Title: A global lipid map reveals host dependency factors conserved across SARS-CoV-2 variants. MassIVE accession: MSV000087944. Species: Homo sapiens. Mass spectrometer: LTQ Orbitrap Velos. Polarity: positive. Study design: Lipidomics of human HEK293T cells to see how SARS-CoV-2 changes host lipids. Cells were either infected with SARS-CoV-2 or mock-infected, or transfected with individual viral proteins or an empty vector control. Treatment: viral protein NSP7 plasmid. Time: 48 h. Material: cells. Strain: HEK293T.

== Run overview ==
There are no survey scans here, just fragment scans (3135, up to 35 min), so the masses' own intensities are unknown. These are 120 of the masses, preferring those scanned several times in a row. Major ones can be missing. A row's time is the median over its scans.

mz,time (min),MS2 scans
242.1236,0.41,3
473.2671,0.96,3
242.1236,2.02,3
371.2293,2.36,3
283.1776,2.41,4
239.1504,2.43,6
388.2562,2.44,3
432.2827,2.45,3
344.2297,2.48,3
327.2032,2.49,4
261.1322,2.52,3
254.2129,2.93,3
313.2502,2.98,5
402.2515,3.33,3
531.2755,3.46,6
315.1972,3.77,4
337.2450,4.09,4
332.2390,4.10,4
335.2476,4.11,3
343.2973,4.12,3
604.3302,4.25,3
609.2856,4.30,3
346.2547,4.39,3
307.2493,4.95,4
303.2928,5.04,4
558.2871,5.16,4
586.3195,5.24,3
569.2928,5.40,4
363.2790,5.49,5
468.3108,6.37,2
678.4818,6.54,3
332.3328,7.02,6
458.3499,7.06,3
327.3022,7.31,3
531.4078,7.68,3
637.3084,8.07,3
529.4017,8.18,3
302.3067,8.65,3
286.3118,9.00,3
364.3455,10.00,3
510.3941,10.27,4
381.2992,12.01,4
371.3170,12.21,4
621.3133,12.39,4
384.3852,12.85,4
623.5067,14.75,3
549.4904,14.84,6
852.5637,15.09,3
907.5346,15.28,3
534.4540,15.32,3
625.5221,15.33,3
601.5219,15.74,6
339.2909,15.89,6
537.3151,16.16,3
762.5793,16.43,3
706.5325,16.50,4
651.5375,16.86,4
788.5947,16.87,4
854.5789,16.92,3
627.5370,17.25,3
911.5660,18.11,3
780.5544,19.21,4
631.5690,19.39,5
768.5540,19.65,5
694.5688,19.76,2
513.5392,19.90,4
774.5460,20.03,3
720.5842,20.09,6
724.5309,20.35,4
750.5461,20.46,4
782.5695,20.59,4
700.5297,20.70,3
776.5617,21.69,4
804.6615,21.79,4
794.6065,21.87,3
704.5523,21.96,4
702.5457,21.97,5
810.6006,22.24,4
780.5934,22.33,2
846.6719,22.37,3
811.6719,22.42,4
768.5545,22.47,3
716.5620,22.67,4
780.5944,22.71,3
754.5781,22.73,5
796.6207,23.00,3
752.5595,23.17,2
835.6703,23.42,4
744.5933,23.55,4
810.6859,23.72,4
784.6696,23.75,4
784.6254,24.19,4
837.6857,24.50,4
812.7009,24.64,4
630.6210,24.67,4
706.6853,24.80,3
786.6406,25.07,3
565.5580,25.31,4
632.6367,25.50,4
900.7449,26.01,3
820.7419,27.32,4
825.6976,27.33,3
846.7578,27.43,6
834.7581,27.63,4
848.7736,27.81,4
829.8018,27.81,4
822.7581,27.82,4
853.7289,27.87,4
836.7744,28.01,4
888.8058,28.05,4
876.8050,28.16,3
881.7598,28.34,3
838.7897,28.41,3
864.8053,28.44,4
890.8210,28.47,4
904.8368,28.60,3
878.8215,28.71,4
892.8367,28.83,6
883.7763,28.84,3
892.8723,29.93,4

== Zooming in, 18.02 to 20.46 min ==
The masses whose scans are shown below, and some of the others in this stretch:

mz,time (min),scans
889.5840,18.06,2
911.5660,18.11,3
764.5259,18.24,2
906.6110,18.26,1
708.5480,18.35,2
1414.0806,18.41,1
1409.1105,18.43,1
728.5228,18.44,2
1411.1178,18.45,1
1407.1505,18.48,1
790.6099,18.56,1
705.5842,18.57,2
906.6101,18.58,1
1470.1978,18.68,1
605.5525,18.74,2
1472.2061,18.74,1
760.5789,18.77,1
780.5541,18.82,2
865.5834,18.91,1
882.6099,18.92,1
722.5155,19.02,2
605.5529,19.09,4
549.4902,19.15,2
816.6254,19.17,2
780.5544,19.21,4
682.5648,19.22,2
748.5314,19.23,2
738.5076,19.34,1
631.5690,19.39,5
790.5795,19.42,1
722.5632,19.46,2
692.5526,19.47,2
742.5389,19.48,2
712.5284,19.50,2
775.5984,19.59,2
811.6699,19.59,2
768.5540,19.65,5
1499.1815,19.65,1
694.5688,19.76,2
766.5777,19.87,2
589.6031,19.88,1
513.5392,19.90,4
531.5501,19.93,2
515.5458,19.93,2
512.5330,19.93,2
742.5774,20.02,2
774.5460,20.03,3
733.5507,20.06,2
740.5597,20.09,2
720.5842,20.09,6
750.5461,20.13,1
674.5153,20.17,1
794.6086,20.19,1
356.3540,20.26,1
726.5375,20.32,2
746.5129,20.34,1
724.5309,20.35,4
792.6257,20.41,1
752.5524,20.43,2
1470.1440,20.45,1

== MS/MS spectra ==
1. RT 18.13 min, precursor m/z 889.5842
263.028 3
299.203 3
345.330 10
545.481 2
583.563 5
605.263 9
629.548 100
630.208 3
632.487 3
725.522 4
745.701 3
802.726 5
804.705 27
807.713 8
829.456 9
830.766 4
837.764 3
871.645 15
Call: Probably PI 38:3, C47H85O13P, as [M+H]+.

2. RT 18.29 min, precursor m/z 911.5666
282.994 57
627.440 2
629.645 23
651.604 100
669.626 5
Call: Comes out with scan 1, and together they fit one molecule, C47H85O13P, as [M+H]+ there and [M+Na]+ here. The ion is then C47H85NaO13P+.

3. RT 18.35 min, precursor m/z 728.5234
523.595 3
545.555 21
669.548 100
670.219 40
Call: Best ion formula, uncertain: C38H76NNaO8P+. A better scan would help confirm this.

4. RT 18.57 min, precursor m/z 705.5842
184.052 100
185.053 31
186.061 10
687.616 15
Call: Best ion formula, uncertain: C47H77O4+.

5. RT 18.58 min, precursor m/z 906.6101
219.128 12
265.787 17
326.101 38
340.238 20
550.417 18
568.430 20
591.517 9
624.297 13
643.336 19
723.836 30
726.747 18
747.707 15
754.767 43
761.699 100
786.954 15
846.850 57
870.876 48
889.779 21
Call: Best ion formula, uncertain: C47H89NO13P+. Some main peaks are unassigned, so the spectrum may be mixed.

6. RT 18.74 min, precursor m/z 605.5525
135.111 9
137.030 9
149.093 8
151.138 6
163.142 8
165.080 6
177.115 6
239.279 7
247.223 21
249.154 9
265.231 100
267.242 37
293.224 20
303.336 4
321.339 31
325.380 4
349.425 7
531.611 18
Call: The ion is C39H73O4+. A better scan would help confirm this. Some main peaks are unassigned, so the spectrum may be mixed.

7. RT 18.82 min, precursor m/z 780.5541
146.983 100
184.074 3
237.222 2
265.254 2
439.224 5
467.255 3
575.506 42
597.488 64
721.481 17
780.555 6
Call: Neutral losses: C3H9N to 721.481. Assigned ions: 721.481 C39H71NaO8P+, 575.506 C37H67O4+, 439.224 C21H37NaO6P+, 146.983 C2H5NaO4P+. Ion C42H80NNaO8P+, likely [M+Na]+ of C42H80NO8P; structure open. Class: Glycerophospholipids.

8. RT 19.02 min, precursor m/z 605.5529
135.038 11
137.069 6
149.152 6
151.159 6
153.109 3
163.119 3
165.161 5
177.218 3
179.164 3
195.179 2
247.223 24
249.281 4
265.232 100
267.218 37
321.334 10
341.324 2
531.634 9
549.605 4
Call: Best ion formula, uncertain: C39H73O4+. A better scan would help confirm this. Some main peaks are unassigned, so the spectrum may be mixed.

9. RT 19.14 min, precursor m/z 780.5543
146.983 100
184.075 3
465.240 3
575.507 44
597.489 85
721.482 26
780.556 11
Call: Neutral losses: C3H9N to 721.482. Peaks explained: 721.482 C39H71NaO8P+, 575.507 C37H67O4+, 146.983 C2H5NaO4P+. Ion C42H80NNaO8P+, likely [M+Na]+ of C42H80NO8P; structure open. Class: Glycerophospholipids.

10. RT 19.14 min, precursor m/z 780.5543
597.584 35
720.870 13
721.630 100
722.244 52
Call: The ion is C42H80NNaO8P+. A better scan would help confirm this. Some main peaks are unassigned, so the spectrum may be mixed.

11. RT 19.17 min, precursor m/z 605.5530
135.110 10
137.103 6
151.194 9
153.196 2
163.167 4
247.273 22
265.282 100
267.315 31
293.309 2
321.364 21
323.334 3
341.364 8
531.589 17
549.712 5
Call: The ion is C39H73O4+. A better scan would help confirm this. Some main peaks are unassigned, so the spectrum may be mixed.

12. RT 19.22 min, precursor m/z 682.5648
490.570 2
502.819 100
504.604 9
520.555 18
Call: The ion is C40H76NO7+. A better scan would help confirm this. Some main peaks are unassigned, so the spectrum may be mixed.

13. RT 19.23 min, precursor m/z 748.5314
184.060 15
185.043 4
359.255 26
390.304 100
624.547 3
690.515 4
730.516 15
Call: Best ion formula, uncertain: C43H75NO7P+.

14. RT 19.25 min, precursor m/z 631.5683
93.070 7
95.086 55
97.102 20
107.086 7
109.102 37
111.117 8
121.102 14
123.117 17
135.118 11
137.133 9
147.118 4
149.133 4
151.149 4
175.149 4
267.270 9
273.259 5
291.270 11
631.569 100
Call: The ion is C41H75O4+.

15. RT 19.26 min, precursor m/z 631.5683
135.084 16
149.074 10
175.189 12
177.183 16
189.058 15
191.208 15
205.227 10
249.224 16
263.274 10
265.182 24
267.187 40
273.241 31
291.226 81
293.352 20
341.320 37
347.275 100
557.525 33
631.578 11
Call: Best ion formula, uncertain: C41H75O4+. A better scan would help confirm this. Some main peaks are unassigned, so the spectrum may be mixed.

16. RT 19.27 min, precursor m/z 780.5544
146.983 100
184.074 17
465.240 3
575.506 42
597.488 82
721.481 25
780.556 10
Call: Neutral losses: C3H9N to 721.481. Assigned ions: 721.481 C39H71NaO8P+, 575.506 C37H67O4+, 146.983 C2H5NaO4P+. Ion C42H80NNaO8P+, likely [M+Na]+ of C42H80NO8P; structure open. Class: Glycerophospholipids.

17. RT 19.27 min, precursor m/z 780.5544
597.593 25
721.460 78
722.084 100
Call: The ion is C42H80NNaO8P+. A better scan would help confirm this.

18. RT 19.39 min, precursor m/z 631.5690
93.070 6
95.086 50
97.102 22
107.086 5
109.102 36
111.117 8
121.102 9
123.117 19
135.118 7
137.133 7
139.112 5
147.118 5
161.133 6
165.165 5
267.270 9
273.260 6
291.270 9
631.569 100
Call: Ion C41H75O4+, likely [M+H-H2O]+ of C41H76O5; structure open. Class: Glycerolipids.

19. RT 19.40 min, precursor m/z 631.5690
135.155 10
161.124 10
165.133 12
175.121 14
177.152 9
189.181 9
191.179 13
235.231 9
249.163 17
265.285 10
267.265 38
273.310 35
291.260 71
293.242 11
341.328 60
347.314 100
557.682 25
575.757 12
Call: Best ion formula, uncertain: C41H75O4+. A better scan would help confirm this. Some main peaks are unassigned, so the spectrum may be mixed.

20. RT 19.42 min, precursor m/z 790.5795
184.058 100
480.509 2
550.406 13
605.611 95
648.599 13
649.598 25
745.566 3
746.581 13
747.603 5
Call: Best ion formula, uncertain: C46H81NO7P+. A better scan would help confirm this.

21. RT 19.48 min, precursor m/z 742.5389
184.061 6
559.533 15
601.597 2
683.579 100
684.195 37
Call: Best ion formula, uncertain: C39H78NNaO8P+. A better scan would help confirm this. Some main peaks are unassigned, so the spectrum may be mixed.

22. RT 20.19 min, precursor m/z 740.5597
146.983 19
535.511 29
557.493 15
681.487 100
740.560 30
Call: Neutral losses: C3H9N to 681.487. Tentatively the lipid PC O-32:1 (C40H80NO7P, [M+Na]+).

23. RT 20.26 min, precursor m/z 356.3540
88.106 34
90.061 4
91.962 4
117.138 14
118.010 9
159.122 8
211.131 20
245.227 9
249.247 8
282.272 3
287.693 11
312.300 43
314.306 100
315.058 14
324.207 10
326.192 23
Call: Neutral losses: C3H6 to 314.306. Ion C22H46NO2+, likely [M+H]+ of C22H45NO2; structure open.

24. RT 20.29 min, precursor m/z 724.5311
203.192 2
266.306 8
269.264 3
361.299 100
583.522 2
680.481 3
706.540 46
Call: Best ion formula, uncertain: C41H75NO7P+. A better scan would help confirm this.

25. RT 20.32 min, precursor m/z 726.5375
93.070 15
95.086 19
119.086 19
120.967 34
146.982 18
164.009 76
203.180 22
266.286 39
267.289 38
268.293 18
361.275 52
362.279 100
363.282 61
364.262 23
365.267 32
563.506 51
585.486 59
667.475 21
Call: Best ion formula, uncertain: C41H75NO7P+. The selected precursor is its M+2 isotope peak.

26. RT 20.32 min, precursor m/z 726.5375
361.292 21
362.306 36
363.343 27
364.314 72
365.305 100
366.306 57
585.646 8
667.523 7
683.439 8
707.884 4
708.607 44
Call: Best ion formula, uncertain: C41H75NO7P+. The selected precursor is its M+2 isotope peak.

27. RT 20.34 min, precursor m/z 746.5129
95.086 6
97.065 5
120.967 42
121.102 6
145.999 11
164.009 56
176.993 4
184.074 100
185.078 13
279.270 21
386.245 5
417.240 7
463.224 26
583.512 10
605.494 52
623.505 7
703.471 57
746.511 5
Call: Neutral losses: C2H8NO4P to 605.494. Best ion formula, uncertain: C41H74NNaO7P+. Class: Glycerophospholipids.

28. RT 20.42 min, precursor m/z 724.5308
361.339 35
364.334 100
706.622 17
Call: Best ion formula, uncertain: C41H75NO7P+. A better scan would help confirm this.

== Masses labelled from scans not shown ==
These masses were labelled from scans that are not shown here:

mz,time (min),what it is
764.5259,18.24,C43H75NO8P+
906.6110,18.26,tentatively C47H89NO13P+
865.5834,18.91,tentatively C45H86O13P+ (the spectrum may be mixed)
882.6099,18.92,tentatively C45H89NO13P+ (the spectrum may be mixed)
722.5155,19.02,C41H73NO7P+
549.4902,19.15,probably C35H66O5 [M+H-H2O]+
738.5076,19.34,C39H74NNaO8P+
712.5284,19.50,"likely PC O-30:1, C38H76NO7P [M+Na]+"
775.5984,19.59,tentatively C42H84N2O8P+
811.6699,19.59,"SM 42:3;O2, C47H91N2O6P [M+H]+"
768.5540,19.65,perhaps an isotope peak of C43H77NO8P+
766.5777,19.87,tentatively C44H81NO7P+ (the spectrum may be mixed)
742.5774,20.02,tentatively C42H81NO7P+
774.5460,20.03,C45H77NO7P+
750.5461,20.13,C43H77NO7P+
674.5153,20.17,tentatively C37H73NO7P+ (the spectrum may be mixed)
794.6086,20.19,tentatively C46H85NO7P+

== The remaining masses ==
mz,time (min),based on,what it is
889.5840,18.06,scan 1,"likely PI 38:3, C47H85O13P [M+H]+"
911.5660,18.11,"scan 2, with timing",probably [M+Na]+ of the molecule that gives 889.5840 (likely PI 38:3)
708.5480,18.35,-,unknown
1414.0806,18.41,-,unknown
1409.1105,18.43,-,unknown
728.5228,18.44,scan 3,tentatively C38H76NNaO8P+
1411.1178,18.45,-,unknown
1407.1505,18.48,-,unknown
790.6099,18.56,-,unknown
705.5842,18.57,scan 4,tentatively C47H77O4+
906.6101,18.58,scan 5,tentatively C47H89NO13P+ (the spectrum may be mixed)
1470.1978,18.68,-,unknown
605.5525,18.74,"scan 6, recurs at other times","probably C39H73O4+ (the spectrum may be mixed) (perhaps background, or a peak's tail)"
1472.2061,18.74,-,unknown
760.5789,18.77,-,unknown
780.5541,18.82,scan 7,probably C42H80NO8P [M+Na]+
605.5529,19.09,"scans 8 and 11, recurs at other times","tentatively C39H73O4+ (the spectrum may be mixed) (perhaps background, or a peak's tail)"
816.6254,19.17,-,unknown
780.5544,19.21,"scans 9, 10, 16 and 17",probably C42H80NO8P [M+Na]+
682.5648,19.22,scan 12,probably C40H76NO7+ (the spectrum may be mixed)
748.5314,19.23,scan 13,tentatively C43H75NO7P+
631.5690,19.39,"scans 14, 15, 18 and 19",probably C41H76O5 [M+H-H2O]+
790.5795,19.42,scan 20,tentatively C46H81NO7P+
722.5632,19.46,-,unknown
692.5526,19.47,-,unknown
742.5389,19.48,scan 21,tentatively C39H78NNaO8P+ (the spectrum may be mixed)
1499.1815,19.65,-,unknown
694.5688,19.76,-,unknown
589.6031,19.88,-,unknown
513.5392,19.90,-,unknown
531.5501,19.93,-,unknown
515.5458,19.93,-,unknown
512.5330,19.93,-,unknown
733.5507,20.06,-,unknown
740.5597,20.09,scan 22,"tentatively PC O-32:1, C40H80NO7P [M+Na]+"
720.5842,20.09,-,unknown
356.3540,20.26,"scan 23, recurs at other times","probably C22H45NO2 [M+H]+ (perhaps background, or a peak's tail)"
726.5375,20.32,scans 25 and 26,perhaps an isotope peak of C41H75NO7P+
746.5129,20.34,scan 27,tentatively C41H74NNaO7P+
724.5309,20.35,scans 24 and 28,tentatively C41H75NO7P+
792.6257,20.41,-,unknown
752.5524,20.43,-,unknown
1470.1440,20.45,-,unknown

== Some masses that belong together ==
- At 18.06 min, 2 masses probably come from one molecule, likely PI 38:3 (C47H85O13P): 889.5840 [M+H]+ and 911.5660 [M+Na]+.